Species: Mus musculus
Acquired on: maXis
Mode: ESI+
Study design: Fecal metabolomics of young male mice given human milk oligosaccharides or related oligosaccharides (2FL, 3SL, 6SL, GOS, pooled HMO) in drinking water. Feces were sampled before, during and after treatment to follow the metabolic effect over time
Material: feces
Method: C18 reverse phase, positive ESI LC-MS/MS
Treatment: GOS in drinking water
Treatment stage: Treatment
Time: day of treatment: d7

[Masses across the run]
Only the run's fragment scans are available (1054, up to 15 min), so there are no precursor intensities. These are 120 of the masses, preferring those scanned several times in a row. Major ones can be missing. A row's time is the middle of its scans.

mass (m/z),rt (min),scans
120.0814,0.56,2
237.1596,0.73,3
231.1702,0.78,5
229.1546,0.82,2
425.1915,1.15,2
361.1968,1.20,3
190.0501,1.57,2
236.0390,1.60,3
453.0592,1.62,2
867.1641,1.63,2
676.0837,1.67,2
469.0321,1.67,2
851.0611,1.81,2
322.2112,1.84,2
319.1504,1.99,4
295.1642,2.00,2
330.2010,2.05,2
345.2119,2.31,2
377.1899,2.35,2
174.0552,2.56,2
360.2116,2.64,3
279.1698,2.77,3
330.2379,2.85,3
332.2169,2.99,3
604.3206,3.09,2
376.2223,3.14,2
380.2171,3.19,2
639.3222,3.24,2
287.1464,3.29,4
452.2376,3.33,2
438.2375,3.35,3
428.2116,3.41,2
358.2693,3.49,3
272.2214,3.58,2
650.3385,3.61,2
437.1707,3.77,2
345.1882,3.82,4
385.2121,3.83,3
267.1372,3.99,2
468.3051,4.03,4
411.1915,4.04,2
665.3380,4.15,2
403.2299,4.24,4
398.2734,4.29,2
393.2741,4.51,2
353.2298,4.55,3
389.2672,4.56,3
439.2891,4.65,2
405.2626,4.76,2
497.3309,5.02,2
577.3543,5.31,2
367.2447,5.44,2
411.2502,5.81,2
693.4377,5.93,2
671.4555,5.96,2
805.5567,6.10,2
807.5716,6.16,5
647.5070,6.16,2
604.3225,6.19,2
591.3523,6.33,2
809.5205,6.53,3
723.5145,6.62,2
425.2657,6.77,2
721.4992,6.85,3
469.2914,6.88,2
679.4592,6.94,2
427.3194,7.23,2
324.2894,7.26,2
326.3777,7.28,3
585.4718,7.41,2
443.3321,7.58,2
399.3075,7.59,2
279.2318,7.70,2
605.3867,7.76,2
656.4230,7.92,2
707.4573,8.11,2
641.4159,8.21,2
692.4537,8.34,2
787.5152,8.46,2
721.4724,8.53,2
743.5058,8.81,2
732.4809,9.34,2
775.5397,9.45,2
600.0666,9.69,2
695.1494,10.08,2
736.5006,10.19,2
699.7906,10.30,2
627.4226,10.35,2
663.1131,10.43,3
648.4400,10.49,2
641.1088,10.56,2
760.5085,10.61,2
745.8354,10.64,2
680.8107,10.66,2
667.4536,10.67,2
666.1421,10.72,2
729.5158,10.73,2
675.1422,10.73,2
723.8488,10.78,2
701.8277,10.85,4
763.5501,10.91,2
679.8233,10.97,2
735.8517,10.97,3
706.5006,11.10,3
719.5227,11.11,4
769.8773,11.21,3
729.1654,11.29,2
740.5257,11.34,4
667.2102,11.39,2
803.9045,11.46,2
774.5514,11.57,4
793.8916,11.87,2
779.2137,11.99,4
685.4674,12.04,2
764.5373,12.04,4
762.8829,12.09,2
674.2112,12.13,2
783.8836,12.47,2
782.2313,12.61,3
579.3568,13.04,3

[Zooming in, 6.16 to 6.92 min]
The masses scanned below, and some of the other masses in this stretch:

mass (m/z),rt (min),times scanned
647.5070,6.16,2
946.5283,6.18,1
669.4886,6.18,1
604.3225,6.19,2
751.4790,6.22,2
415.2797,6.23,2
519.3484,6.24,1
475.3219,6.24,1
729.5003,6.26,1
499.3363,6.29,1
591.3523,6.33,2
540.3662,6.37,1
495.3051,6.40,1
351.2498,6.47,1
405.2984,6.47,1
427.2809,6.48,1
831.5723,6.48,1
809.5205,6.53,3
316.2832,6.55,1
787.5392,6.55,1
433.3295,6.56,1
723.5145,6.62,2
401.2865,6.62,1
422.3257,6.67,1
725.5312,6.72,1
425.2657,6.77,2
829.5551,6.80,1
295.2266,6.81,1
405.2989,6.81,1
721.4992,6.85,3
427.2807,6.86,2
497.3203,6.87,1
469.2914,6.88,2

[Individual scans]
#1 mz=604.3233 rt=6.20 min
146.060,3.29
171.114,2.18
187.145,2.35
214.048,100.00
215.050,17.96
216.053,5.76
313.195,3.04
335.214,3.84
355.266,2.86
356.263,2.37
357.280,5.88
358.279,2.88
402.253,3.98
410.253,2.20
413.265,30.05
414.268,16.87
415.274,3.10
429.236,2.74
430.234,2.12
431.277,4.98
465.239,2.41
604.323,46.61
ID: Tentative composition C34H47NNaO7+.
Peak assignments: 214.048 = C10H9NNaO3+; 413.265 = C24H38NaO4+; 604.323 = precursor
Structure candidates for C34H47NO7 [M+Na]+, most likely first: CC(CCC(=O)O)C1CCC2C3C(O)CC4CC(OC(=O)CC5C(=O)Nc6ccccc65)CCC4(C)C3CC(O)C12C (in silico): 0.23; other: 0.77

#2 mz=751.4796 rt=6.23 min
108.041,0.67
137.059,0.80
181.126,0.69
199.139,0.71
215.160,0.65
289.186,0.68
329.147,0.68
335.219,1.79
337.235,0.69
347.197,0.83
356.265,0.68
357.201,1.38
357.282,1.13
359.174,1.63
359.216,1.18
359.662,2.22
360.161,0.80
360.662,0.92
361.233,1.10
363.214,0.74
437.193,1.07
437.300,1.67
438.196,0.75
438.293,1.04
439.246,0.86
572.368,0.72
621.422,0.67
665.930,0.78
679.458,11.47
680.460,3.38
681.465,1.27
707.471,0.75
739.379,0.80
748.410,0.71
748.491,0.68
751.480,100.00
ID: Tentative composition C36H72NaO14+. This ion alone may not settle the call.
Peak assignments: 137.059 = C8H9O2+; 751.480 = precursor

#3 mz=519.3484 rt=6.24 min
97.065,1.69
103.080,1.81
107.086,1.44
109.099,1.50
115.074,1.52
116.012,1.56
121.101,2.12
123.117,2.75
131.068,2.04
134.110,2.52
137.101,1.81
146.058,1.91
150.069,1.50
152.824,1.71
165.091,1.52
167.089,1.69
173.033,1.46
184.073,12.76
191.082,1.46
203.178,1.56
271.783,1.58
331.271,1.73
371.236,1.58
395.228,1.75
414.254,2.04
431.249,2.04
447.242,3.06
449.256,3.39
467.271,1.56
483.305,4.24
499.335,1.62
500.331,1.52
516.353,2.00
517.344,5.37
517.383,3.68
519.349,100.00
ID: By mass alone: 123.117 C9H15+, 121.101 C9H13+, 97.065 C6H9O+. No confident formula. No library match.

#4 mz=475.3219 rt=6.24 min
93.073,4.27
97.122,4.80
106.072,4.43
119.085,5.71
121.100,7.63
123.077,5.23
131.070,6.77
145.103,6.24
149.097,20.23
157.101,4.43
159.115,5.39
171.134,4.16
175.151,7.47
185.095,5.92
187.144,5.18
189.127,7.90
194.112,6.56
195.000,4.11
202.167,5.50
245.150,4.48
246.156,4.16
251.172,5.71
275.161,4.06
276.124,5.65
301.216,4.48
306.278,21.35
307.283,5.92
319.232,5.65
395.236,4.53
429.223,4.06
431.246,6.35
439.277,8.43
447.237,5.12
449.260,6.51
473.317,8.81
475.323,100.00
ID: By mass alone: 157.101 C12H13+, 131.070 C6H11O3+, 119.085 C9H11+. No confident formula. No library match.

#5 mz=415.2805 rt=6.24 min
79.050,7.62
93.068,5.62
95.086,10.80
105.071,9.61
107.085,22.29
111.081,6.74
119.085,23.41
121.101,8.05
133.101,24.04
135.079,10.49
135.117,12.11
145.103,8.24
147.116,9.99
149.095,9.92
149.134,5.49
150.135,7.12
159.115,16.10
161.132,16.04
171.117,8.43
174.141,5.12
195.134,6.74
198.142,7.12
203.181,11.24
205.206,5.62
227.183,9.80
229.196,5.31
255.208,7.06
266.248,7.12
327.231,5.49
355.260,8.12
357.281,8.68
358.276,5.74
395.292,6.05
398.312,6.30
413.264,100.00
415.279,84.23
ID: Likely formula C24H40O4 ([M+Na]+, ion C24H40NaO4+).
Peak assignments: 95.086 = C7H11+; 107.085 = C8H11+; 111.081 = C7H11O+; 119.085 = C9H11+; 121.101 = C9H13+; 133.101 = C10H13+; 135.079 = C7H12NaO+; 135.117 = C10H15+; 147.116 = C11H15+; 149.095 = C10H13O+; 161.132 = C12H17+; 171.117 = C13H15+; 327.231 = C22H31O2+; 355.260 = C22H36NaO2+ (loss of C2H4O2); 415.279 = precursor
Structure candidates for C24H40O4 [M+Na]+, most likely first: CC(CC(=O)O)C1CCC2C3C(CCC12C)C1(C)CCC(O)CC1CC3(C)O: 0.09; Deoxycholic acid, CC(CCC(=O)O)C1CCC2C3CCC4CC(O)CCC4(C)C3CC(O)C12C: 0.07; CC(CCC(=O)O)C1CCC2C3CCC4CC(O)CCC4(C)C3C(O)CC12C: 0.05; Isodeoxycholic acid, CC(CCC(=O)O)C1CCC2C3C(O)CC4CCCCC4(C)C3CC(O)C12C: 0.05; CC(=O)C1C(C(CO)CO)CC2C3CCC4CC(O)CCC4(C)C3CCC21C: 0.03; other: 0.71

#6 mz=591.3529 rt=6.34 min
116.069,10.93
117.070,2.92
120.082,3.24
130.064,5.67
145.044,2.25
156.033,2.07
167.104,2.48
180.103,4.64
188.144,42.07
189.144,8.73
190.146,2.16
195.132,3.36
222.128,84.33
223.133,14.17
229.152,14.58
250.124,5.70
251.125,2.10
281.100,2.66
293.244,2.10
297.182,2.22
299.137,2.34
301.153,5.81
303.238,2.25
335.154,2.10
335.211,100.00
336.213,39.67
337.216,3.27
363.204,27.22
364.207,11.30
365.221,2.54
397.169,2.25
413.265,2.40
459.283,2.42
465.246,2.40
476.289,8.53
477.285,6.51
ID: Tentative composition C34H47N4O5+.
Peak assignments: 188.144 = C13H18N+; 222.128 = C16H16N+; 301.153 = C17H21N2O3+; 335.211 = C22H27N2O+; 363.204 = C23H27N2O2+; 476.289 = C29H38N3O3+; 477.285 = C28H37N4O3+

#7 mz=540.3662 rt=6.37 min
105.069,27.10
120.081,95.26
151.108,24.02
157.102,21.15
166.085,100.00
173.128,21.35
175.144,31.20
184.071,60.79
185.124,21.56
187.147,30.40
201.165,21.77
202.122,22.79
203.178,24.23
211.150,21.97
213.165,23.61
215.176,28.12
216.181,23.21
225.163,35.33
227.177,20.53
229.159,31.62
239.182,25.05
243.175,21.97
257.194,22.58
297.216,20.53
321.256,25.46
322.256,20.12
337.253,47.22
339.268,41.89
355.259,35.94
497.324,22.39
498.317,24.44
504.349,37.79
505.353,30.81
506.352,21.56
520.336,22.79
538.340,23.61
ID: Precursor loses C3H6 to 498.317. By mass alone: 120.081 C8H10N+, 105.069 C8H9+. Commonly read as 120.081 (phenylalanine immonium), though other structures fit. No confident formula. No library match.

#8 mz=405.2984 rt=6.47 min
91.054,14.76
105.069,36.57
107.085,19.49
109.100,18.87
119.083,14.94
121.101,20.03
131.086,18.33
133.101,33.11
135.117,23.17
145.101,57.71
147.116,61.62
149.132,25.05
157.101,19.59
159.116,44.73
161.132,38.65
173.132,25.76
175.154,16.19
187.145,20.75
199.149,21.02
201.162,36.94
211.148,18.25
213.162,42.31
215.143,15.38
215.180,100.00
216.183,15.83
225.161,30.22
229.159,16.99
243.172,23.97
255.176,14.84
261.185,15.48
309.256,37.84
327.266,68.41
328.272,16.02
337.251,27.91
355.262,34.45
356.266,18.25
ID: Level 3: C25H40O4 | [M+H]+ | methyl (3alpha)-3-hydroxy-12-oxocholan-24-oate or isomer | COC(=O)CCC(C)C1CCC2C3CCC4CC(O)CCC4(C)C3CC(=O)C12C.
Peak assignments: 91.054 = C7H7+; 105.069 = C8H9+; 107.085 = C8H11+; 109.100 = C8H13+; 121.101 = C9H13+; 133.101 = C10H13+; 135.117 = C10H15+; 145.101 = C11H13+; 147.116 = C11H15+; 149.132 = C11H17+; 157.101 = C12H13+; 159.116 = C12H15+; 161.132 = C12H17+; 173.132 = C13H17+; 213.162 = C16H21+; 215.180 = C16H23+; 309.256 = C23H33+; 327.266 = C23H35O+ (loss of C2H6O3); 337.251 = C24H33O+; 355.262 = C24H35O2+

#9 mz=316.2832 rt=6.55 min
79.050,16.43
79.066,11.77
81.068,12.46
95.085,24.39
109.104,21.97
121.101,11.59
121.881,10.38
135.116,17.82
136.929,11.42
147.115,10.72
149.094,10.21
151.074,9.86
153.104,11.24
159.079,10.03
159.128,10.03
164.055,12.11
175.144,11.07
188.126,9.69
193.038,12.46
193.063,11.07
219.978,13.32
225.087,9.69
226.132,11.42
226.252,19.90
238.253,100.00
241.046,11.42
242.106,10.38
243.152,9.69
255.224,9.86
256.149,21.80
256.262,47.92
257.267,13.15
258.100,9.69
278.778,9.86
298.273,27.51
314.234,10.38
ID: Composition C18H38NO3+; not identified further.

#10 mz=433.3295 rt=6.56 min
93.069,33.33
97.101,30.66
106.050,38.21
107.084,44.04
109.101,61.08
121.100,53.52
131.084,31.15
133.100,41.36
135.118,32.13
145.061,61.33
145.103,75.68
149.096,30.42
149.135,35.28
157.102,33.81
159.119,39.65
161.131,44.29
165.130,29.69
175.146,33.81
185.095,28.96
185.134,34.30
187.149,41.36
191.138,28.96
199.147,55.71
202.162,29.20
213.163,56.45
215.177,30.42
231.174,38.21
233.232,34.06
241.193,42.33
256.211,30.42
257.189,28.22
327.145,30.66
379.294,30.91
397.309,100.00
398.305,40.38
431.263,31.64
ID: Composition C27H45O4+; not identified further. Much of the strong signal is not assigned to this ion.

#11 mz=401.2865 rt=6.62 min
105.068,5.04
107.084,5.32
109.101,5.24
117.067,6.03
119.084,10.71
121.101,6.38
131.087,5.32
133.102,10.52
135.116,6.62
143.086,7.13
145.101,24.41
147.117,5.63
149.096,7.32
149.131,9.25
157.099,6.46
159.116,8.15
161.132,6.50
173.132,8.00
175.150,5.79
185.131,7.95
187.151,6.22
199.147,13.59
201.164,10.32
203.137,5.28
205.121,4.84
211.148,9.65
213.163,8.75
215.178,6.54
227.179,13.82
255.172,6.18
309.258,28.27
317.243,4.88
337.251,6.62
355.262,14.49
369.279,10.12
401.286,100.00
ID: By mass alone: 173.132 C13H17+, 161.132 C12H17+, 159.116 C12H15+, 149.131 C11H17+, 149.096 C10H13O+, 147.117 C11H15+, 145.101 C11H13+, 143.086 C11H11+, 121.101 C9H13+, 109.101 C8H13+, 107.084 C8H11+. No confident formula. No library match.

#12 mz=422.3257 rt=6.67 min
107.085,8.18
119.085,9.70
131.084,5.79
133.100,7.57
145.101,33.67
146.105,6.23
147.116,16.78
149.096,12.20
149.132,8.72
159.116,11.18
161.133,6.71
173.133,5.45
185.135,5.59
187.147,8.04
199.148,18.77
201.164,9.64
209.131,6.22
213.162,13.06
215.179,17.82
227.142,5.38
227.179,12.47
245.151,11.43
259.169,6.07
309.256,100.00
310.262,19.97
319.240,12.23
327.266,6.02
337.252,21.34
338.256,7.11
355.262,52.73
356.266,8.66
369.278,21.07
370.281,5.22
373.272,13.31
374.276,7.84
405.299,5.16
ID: Composition C25H44NO4+; not identified further. Class: Steroids and steroid derivatives.
Peak assignments: 107.085 = C8H11+; 119.085 = C9H11+; 131.084 = C10H11+; 133.100 = C10H13+; 145.101 = C11H13+; 147.116 = C11H15+; 149.096 = C10H13O+; 149.132 = C11H17+; 159.116 = C12H15+; 173.133 = C13H17+; 187.147 = C14H19+; 199.148 = C15H19+; 209.131 = C16H17+; 213.162 = C16H21+; 215.179 = C16H23+; 227.142 = C16H19O+; 227.179 = C17H23+; 309.256 = C23H33+; 319.240 = C24H31+; 327.266 = C23H35O+; 337.252 = C24H33O+; 355.262 = C24H35O2+; 369.278 = C25H37O2+ (loss of 2 H2O + NH3); 373.272 = C24H37O3+; 405.299 = C25H41O4+ (loss of NH3)

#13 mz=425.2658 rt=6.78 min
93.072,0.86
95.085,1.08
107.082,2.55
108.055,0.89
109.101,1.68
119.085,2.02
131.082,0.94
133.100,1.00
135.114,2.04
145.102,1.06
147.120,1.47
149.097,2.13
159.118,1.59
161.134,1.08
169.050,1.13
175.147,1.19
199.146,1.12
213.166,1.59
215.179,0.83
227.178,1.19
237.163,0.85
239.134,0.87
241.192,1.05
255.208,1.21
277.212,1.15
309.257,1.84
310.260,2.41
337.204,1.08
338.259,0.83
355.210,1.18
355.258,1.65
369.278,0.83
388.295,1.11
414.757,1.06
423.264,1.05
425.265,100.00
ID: Tentative composition C25H38NaO4+. This scan alone may not settle the call.

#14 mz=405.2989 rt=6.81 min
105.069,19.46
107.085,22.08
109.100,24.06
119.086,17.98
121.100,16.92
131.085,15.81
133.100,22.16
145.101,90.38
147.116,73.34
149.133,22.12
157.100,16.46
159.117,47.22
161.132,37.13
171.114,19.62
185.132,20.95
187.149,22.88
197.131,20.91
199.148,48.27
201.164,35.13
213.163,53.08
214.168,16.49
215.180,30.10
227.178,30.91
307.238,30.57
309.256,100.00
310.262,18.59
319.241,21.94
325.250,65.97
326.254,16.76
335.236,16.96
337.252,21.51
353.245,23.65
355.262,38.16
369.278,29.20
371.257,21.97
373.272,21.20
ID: Level 3: C25H40O4 | [M+H]+ | methyl (3alpha)-3-hydroxy-12-oxocholan-24-oate or isomer | COC(=O)CCC(C)C1CCC2C3CCC4CC(O)CCC4(C)C3CC(=O)C12C.
Peak assignments: 105.069 = C8H9+; 107.085 = C8H11+; 109.100 = C8H13+; 121.100 = C9H13+; 131.085 = C10H11+; 133.100 = C10H13+; 145.101 = C11H13+; 147.116 = C11H15+; 149.133 = C11H17+; 157.100 = C12H13+; 159.117 = C12H15+; 161.132 = C12H17+; 185.132 = C14H17+; 187.149 = C14H19+; 199.148 = C15H19+; 201.164 = C15H21+; 213.163 = C16H21+; 215.180 = C16H23+; 227.178 = C17H23+; 309.256 = C23H33+; 319.241 = C24H31+; 337.252 = C24H33O+; 355.262 = C24H35O2+; 369.278 = C25H37O2+ (loss of 2 H2O); 373.272 = C24H37O3+ (loss of CH4O)

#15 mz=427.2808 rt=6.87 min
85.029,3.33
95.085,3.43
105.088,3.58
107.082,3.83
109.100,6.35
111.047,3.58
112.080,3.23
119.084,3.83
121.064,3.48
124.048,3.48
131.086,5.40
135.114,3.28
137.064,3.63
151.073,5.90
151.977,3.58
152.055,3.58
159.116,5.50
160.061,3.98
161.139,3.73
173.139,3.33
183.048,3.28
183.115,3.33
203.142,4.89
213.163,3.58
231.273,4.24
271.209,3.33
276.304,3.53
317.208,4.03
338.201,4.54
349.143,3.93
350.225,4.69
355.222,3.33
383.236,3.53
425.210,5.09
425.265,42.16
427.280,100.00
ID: Appears at about the same time as scan 14, and together they fit one molecule, C25H40O4, as [M+H]+ there and [M+Na]+ here. So this ion is probably C25H40NaO4+.

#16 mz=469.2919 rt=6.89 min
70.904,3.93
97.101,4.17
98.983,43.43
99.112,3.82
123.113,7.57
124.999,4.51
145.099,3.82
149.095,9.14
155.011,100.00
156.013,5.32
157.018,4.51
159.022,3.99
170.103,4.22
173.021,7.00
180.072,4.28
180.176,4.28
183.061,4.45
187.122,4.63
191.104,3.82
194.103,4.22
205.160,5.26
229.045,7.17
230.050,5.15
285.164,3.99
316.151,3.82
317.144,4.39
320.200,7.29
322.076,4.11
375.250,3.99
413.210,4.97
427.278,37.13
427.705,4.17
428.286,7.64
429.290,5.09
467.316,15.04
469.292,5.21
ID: Tentatively the lipid LPG O-16:1 (C22H45O8P, [M+H]+).
Peak assignments: 97.101 = C7H13+; 98.983 = H4O4P+; 124.999 = C2H6O4P+; 149.095 = C10H13O+; 155.011 = C3H8O5P+; 173.021 = C3H10O6P+; 427.278 = C20H44O7P+ (loss of C2H2O); 469.292 = precursor

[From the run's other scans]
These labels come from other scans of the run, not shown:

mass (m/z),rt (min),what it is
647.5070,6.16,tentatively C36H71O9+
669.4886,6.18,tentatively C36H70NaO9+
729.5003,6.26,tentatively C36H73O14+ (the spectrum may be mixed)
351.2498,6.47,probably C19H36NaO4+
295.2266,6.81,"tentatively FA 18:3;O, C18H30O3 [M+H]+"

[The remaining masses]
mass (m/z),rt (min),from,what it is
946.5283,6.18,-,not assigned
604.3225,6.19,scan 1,tentatively C34H47NNaO7+
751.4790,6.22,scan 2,tentatively C36H72NaO14+
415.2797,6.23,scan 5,probably C24H40O4 [M+Na]+
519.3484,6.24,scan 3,not assigned
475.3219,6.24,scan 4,not assigned
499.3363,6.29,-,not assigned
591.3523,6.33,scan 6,tentatively C34H47N4O5+
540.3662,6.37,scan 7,not assigned
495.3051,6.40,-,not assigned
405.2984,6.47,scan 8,"tentatively methyl (3alpha)-3-hydroxy-12-oxocholan-24-oate or an isomer, C25H40O4 [M+H]+"
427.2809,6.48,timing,probably [M+Na]+ of the molecule that gives 405.2984 (C25H40O4)
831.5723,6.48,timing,probably [2M+Na]+ of the molecule that gives 405.2984 (C25H40O4)
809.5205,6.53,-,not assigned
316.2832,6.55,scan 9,probably C18H38NO3+
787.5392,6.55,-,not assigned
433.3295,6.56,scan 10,probably C27H45O4+ (the spectrum may be mixed)
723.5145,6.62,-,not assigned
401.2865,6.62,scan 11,not assigned
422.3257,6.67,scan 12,C25H44NO4+
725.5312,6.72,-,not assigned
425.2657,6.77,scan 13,tentatively C25H38NaO4+
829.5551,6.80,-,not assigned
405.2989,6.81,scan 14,"tentatively methyl (3alpha)-3-hydroxy-12-oxocholan-24-oate or an isomer, C25H40O4 [M+H]+"
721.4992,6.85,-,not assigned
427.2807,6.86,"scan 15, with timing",probably [M+Na]+ of the molecule that gives 405.2989 (C25H40O4)
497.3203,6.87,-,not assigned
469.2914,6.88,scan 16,"tentatively LPG O-16:1, C22H45O8P [M+H]+"

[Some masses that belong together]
- At 6.47 min, 3 masses probably come from one molecule, tentatively methyl (3alpha)-3-hydroxy-12-oxocholan-24-oate or an isomer (C25H40O4): 405.2984 [M+H]+, 427.2809 [M+Na]+ and 831.5723 [2M+Na]+.
- At 6.81 min, 2 masses probably come from one molecule, tentatively methyl (3alpha)-3-hydroxy-12-oxocholan-24-oate or an isomer (C25H40O4): 405.2989 [M+H]+ and 427.2807 [M+Na]+.